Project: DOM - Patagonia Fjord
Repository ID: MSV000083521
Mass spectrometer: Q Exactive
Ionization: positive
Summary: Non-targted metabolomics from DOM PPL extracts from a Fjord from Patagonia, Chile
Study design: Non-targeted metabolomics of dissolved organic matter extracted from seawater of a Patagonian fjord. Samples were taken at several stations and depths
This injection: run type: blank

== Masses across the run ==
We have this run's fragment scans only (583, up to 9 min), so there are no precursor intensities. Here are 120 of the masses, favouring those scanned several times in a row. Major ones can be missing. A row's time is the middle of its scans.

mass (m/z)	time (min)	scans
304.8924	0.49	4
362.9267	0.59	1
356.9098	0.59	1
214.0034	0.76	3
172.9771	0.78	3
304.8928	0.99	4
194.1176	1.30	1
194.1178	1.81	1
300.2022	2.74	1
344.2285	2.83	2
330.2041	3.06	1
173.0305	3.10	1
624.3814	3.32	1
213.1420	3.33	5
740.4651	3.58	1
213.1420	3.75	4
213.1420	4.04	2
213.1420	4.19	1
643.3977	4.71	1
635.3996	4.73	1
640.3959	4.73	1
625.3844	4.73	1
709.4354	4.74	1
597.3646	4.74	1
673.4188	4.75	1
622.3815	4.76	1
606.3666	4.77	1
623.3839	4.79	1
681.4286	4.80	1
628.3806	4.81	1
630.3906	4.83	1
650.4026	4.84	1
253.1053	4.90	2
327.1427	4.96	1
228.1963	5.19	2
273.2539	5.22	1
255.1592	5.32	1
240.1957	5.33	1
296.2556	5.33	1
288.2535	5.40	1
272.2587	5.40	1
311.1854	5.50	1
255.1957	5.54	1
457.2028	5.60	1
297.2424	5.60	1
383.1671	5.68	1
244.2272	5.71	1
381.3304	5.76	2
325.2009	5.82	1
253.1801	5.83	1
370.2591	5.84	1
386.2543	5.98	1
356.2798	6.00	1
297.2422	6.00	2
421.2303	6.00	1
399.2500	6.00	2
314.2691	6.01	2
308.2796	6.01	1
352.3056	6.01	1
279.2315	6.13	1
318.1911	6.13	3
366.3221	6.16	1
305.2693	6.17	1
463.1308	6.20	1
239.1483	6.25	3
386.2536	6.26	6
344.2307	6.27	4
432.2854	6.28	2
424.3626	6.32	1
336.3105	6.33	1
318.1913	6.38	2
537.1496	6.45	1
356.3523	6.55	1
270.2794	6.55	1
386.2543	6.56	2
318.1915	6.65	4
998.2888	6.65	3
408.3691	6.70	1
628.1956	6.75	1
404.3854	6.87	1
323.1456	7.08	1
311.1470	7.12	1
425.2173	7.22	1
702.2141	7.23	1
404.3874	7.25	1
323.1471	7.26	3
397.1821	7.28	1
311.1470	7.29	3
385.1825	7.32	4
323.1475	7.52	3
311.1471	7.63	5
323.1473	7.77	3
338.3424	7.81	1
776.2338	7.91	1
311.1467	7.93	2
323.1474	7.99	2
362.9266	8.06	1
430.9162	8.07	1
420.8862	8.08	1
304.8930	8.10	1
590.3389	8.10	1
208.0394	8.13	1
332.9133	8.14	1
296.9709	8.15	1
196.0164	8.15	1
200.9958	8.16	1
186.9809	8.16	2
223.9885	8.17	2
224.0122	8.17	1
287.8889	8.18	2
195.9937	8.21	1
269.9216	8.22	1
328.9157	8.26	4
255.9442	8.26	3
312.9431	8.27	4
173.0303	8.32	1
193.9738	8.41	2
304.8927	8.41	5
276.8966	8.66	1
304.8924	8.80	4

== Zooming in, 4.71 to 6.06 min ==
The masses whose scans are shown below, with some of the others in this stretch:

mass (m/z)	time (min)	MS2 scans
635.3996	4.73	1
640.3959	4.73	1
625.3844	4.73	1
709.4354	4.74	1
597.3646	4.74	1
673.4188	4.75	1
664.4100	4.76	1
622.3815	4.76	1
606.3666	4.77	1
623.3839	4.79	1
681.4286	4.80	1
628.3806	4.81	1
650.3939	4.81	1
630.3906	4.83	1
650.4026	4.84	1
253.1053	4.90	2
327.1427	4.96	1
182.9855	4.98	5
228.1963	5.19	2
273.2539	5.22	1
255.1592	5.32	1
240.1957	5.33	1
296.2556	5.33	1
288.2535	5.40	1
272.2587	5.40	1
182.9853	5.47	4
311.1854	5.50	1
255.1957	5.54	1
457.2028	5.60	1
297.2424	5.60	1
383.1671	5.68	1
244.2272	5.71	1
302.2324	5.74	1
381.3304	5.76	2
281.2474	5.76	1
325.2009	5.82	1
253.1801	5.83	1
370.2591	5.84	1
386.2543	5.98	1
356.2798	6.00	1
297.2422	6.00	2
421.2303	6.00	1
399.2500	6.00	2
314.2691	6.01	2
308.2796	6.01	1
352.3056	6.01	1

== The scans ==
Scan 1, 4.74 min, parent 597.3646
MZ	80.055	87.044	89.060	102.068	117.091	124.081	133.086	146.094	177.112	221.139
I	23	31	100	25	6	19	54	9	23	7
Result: No confident formula. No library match.

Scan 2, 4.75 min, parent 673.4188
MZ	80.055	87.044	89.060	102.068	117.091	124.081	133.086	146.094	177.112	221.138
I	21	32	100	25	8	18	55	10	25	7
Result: No confident formula. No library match.

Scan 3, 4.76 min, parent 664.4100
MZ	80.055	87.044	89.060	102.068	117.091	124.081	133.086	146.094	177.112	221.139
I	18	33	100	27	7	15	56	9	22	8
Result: No confident formula. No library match. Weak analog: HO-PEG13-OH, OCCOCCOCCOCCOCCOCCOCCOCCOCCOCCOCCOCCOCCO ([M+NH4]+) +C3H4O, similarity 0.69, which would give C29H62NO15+.

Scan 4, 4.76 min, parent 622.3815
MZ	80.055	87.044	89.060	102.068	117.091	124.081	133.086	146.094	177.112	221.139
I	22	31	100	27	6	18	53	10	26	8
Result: No confident formula. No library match.

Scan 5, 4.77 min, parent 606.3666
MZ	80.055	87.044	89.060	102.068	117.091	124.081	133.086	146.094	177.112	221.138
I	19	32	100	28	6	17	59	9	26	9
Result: No confident formula. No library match.

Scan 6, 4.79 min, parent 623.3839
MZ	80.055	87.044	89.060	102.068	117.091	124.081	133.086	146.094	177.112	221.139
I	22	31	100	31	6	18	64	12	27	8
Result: No confident formula. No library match.

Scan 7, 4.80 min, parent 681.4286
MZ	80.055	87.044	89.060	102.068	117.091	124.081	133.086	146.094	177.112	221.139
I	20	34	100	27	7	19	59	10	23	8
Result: No confident formula. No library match.

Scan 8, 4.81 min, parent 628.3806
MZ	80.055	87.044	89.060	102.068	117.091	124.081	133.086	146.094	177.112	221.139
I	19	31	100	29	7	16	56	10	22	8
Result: No confident formula. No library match.

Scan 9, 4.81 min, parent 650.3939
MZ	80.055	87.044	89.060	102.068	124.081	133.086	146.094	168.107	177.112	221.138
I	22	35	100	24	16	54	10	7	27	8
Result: No confident formula. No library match. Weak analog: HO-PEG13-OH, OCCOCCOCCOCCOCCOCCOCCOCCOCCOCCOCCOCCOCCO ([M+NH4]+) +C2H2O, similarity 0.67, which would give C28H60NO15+.

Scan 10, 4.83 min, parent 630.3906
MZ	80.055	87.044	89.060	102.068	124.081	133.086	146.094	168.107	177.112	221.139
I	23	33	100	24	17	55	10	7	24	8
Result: No confident formula. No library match.

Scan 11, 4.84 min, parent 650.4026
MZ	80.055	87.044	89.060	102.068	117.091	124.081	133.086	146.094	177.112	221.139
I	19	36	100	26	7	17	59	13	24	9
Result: No confident formula. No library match.

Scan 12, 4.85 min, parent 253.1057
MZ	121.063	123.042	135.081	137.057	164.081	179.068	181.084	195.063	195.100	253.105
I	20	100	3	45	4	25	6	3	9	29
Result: Best ion formula, uncertain: C11H18NaO5+. Confidence 0.64.
Fragment ions:
- 121.063 = C6H10NaO+ (C5H8O4 lost)
- 123.042 = C5H8NaO2+ (C6H10O3 lost)
- 137.057 = C6H10NaO2+ (C5H8O3 lost)
- 179.068 = C8H12NaO3+ (C3H6O2 lost)
- 181.084 = C8H14NaO3+ (C3H4O2 lost)
- 195.100 = C9H16NaO3+ (C2H2O2 lost)
- 253.105 = precursor

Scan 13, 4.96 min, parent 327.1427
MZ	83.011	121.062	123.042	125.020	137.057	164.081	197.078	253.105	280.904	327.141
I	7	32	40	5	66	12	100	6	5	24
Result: Likely formula C14H24O7 ([M+Na]+, ion C14H24NaO7+). Confidence 0.85.
Fragment ions:
- 83.011 = C2H4NaO2+
- 121.062 = C6H10NaO+
- 123.042 = C5H8NaO2+
- 125.020 = C4H6NaO3+
- 137.057 = C6H10NaO2+ (C8H14O5 lost)
- 197.078 = C8H14NaO4+ (C6H10O3 lost)
- 253.105 = C11H18NaO5+ (C3H6O2 lost)
- 327.141 = precursor

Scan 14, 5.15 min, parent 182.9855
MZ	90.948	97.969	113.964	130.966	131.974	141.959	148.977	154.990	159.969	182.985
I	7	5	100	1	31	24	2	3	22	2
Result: Reads as inorganic or metal-containing ion. Confidence 0.80.

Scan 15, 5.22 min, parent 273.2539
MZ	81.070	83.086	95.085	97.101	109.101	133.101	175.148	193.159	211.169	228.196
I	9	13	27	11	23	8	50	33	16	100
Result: Neutral losses: C2H7N to 228.196. Formula candidates: C15H33N2O2+, score 0.18. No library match.

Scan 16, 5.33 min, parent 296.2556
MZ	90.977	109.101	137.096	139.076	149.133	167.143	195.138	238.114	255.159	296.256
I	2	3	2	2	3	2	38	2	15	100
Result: No confident formula. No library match.

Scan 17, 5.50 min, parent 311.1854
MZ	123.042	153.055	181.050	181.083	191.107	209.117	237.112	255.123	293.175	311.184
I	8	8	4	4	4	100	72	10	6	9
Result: Likely formula C17H26O5 ([M+H]+, ion C17H27O5+). Confidence 0.83.
Fragment ions:
- 153.055 = C8H9O3+ (C9H18O2 lost)
- 181.050 = C9H9O4+ (C8H18O lost)
- 191.107 = C12H15O2+ (C5H12O3 lost)
- 209.117 = C12H17O3+ (C5H10O2 lost)
- 237.112 = C13H17O4+ (C4H10O lost)
- 255.123 = C13H19O5+ (C4H8 lost)
- 293.175 = C17H25O4+ (H2O lost)
- 311.184 = precursor

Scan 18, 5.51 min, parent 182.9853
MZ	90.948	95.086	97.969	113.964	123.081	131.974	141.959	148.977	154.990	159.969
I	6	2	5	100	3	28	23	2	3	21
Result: Reads as inorganic or metal-containing ion. Confidence 0.80.

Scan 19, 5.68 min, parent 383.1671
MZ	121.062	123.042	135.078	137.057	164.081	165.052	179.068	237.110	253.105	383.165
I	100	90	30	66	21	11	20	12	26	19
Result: Likely formula C17H28O8 ([M+Na]+, ion C17H28NaO8+). Confidence 0.79.
Fragment ions:
- 121.062 = C6H10NaO+
- 123.042 = C5H8NaO2+
- 135.078 = C7H12NaO+
- 137.057 = C6H10NaO2+
- 165.052 = C7H10NaO3+
- 179.068 = C8H12NaO3+
- 237.110 = C11H18NaO4+ (C6H10O4 lost)
- 253.105 = C11H18NaO5+ (C6H10O3 lost)
- 383.165 = precursor

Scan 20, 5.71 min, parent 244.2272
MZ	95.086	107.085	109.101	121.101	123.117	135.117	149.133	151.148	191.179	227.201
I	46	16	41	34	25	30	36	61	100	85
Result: Ion formula C14H30NO2+; adduct and structure open. Confidence 1.00.
Fragment ions:
- 95.086 = C7H11+
- 107.085 = C8H11+
- 109.101 = C8H13+
- 121.101 = C9H13+
- 123.117 = C9H15+
- 149.133 = C11H17+
- 151.148 = C11H19+
- 191.179 = C14H23+ (2 H2O + NH3 lost)
- 227.201 = C14H27O2+ (NH3 lost)

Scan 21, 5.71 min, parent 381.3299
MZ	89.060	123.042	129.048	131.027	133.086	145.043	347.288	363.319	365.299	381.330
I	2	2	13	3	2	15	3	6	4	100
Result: Neutral losses: H2O to 363.319. No confident formula. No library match.

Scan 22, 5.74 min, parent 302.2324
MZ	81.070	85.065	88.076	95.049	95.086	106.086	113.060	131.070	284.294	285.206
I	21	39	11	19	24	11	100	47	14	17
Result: Likely formula C16H28O4 ([M+NH4]+, ion C16H32NO4+). Confidence 0.98.
Fragment ions:
- 81.070 = C6H9+
- 85.065 = C5H9O+
- 95.049 = C6H7O+
- 95.086 = C7H11+
- 113.060 = C6H9O2+ (C10H23NO2 lost)
- 131.070 = C6H11O3+ (C10H21NO lost)
- 285.206 = C16H29O4+ (NH3 lost)

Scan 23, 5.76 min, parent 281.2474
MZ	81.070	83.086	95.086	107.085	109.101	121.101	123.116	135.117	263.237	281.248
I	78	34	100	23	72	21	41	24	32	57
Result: Ion formula C18H33O2+; adduct and structure open. Confidence 1.00. Likely class: Fatty Acyls.
Fragment ions:
- 81.070 = C6H9+
- 83.086 = C6H11+ (C12H22O2 lost)
- 95.086 = C7H11+ (C11H22O2 lost)
- 107.085 = C8H11+ (C10H22O2 lost)
- 109.101 = C8H13+ (C10H20O2 lost)
- 121.101 = C9H13+ (C9H20O2 lost)
- 123.116 = C9H15+ (C9H18O2 lost)
- 135.117 = C10H15+ (C8H18O2 lost)
- 263.237 = C18H31O+ (H2O lost)
- 281.248 = precursor

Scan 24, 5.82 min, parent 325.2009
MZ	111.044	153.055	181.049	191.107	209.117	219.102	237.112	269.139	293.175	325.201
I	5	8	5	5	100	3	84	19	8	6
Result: Likely formula C18H28O5 ([M+H]+, ion C18H29O5+). Confidence 0.84.
Fragment ions:
- 111.044 = C6H7O2+
- 153.055 = C8H9O3+ (C10H20O2 lost)
- 181.049 = C9H9O4+ (C9H20O lost)
- 191.107 = C12H15O2+ (C6H14O3 lost)
- 209.117 = C12H17O3+ (C6H12O2 lost)
- 237.112 = C13H17O4+ (C5H12O lost)
- 269.139 = C14H21O5+ (C4H8 lost)
- 293.175 = C17H25O4+ (CH4O lost)
- 325.201 = precursor

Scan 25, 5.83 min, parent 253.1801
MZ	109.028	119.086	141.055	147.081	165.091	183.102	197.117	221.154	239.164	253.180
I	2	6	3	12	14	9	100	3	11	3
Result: Likely formula C15H24O3 ([M+H]+, ion C15H25O3+). Confidence 0.92.
Fragment ions:
- 119.086 = C9H11+ (C6H14O3 lost)
- 165.091 = C10H13O2+ (C5H12O lost)
- 183.102 = C10H15O3+ (C5H10 lost)
- 197.117 = C11H17O3+ (C4H8 lost)
- 239.164 = C14H23O3+ (CH2 lost)
- 253.180 = precursor

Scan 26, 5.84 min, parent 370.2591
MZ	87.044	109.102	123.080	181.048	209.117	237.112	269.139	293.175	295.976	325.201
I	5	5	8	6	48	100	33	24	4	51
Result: Best ion formula, uncertain: C20H36NO5+. Confidence 0.60.
Fragment ions:
- 87.044 = C4H7O2+
- 109.102 = C8H13+
- 123.080 = C8H11O+
- 209.117 = C12H17O3+ (C8H19NO2 lost)
- 269.139 = C14H21O5+ (C6H15N lost)
- 293.175 = C17H25O4+
- 325.201 = C18H29O5+ (C2H7N lost)

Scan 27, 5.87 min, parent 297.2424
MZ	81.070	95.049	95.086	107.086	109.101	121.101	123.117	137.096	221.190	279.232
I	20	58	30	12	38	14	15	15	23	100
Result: Ion formula C18H33O3+; adduct and structure open. Confidence 0.98.
Fragment ions:
- 81.070 = C6H9+
- 95.049 = C6H7O+
- 95.086 = C7H11+
- 107.086 = C8H11+ (C10H22O3 lost)
- 109.101 = C8H13+ (C10H20O3 lost)
- 121.101 = C9H13+ (C9H20O3 lost)
- 123.117 = C9H15+ (C9H18O3 lost)
- 137.096 = C9H13O+ (C9H20O2 lost)
- 221.190 = C15H25O+ (C3H8O2 lost)
- 279.232 = C18H31O2+ (H2O lost)

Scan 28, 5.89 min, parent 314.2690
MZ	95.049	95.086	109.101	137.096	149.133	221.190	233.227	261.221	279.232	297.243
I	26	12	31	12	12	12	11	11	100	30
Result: Ion formula C18H36NO3+; adduct and structure open. Confidence 1.00.
Fragment ions:
- 95.049 = C6H7O+
- 95.086 = C7H11+
- 109.101 = C8H13+
- 137.096 = C9H13O+
- 149.133 = C11H17+
- 221.190 = C15H25O+
- 233.227 = C17H29+
- 261.221 = C18H29O+ (2 H2O + NH3 lost)
- 279.232 = C18H31O2+ (H2O + NH3 lost)
- 297.243 = C18H33O3+ (NH3 lost)

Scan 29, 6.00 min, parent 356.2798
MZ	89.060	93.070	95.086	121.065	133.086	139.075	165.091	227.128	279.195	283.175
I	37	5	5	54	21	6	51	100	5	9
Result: Ion formula C20H38NO4+; adduct and structure open. Confidence 1.00.
Fragment ions:
- 93.070 = C7H9+
- 95.086 = C7H11+
- 121.065 = C8H9O+
- 139.075 = C8H11O2+
- 165.091 = C10H13O2+
- 227.128 = C12H19O4+ (C8H19N lost)
- 279.195 = C17H27O3+

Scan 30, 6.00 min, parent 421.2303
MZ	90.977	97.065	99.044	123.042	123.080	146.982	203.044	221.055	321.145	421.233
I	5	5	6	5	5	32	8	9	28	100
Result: No confident formula. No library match.

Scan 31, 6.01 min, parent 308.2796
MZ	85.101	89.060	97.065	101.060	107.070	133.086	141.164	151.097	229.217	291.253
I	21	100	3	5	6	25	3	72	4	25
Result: Tentatively 2-[2-(2-decoxyethoxy)ethoxy]ethanol, CCCCCCCCCCOCCOCCOCCO or a related isomer (C16H34O4, [M+NH4]+). Confidence 0.56. Likely class: Organooxygen compounds.
Fragment ions:
- 85.101 = C6H13+
- 101.060 = C5H9O2+
- 107.070 = C4H11O3+
- 151.097 = C6H15O4+ (C10H23N lost)
- 291.253 = C16H35O4+ (NH3 lost)

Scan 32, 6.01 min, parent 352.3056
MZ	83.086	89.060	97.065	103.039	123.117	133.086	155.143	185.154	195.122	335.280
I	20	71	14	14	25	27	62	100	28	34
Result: Likely formula C18H38O5 ([M+NH4]+, ion C18H42NO5+). Confidence 0.96. Likely class: Organooxygen compounds.
Possible structures for C18H38O5 [M+NH4]+ (probability):
- 2-[2-[2-(2-decoxyethoxy)ethoxy]ethoxy]ethanol, CCCCCCCCCCOCCOCCOCCOCCO 10%
- not listed 90%
Fragment ions:
- 83.086 = C6H11+
- 97.065 = C6H9O+
- 103.039 = C4H7O3+
- 123.117 = C9H15+
- 155.143 = C10H19O+
- 185.154 = C11H21O2+
- 195.122 = C8H19O5+ (C10H23N lost)
- 335.280 = C18H39O5+ (NH3 lost)

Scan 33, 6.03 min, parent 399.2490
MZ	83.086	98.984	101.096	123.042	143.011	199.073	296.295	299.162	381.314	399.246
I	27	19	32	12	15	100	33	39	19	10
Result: [M+H]+ of C18H39O7P, probably Tri(butoxyethyl)phosphate, CCCCOCCOP(=O)(OCCOCCCC)OCCOCCCC. Confidence 0.88. Likely class: Organic phosphoric acids and derivatives.
Possible structures for C18H39O7P [M+H]+ (probability):
- Tri(butoxyethyl)phosphate, CCCCOCCOP(=O)(OCCOCCCC)OCCOCCCC 88%
- not listed 12%
Fragment ions:
- 83.086 = C6H11+
- 98.984 = H4O4P+
- 101.096 = C6H13O+
- 143.011 = C2H8O5P+
- 199.073 = C6H16O5P+
- 299.162 = C12H28O6P+ (C6H12O lost)

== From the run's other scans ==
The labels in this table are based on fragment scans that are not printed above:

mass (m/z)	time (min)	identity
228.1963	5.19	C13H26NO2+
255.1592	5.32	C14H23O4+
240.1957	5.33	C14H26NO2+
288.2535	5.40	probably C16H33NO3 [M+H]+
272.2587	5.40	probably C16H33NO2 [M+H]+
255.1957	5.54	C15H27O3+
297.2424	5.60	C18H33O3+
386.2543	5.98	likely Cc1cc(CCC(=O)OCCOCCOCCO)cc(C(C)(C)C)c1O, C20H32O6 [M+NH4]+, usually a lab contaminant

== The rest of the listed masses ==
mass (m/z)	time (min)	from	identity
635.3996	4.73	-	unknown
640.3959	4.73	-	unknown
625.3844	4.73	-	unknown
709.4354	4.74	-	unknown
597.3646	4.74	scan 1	unknown
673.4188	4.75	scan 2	unknown
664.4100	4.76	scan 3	unknown
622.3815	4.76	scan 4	unknown
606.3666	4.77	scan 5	unknown
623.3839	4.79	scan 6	unknown
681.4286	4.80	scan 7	unknown
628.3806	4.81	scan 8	unknown
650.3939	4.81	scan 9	unknown
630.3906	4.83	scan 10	unknown
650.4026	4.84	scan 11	unknown
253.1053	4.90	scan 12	tentatively C11H18NaO5+
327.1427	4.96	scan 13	probably C14H24O7 [M+Na]+
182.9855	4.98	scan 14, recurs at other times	probably an inorganic or metal-containing ion (perhaps background, or a peak's tail)
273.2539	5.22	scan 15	unknown
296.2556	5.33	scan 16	unknown
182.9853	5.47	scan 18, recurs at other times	probably an inorganic or metal-containing ion (perhaps background, or a peak's tail)
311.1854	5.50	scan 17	probably C17H26O5 [M+H]+
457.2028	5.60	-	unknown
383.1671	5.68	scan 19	probably C17H28O8 [M+Na]+
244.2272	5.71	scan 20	C14H30NO2+
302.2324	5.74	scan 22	probably C16H28O4 [M+NH4]+
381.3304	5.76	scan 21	unknown
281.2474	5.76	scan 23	C18H33O2+
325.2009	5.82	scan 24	probably C18H28O5 [M+H]+
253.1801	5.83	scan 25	probably C15H24O3 [M+H]+
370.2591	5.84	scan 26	tentatively C20H36NO5+
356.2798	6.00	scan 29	C20H38NO4+
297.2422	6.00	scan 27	C18H33O3+
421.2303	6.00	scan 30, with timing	probably [M+Na]+ of the molecule that gives 399.2500 (likely Tri(butoxyethyl)phosphate), usually a lab contaminant
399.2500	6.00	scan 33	likely Tri(butoxyethyl)phosphate, C18H39O7P [M+H]+, usually a lab contaminant
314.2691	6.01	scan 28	C18H36NO3+
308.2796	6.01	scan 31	tentatively 2-[2-(2-decoxyethoxy)ethoxy]ethanol or an isomer, C16H34O4 [M+NH4]+, usually a lab contaminant
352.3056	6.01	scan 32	probably C18H38O5 [M+NH4]+

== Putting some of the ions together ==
- At 6.00 min, 2 masses probably come from one molecule, likely Tri(butoxyethyl)phosphate (C18H39O7P), usually a lab contaminant: 399.2500 [M+H]+ and 421.2303 [M+Na]+.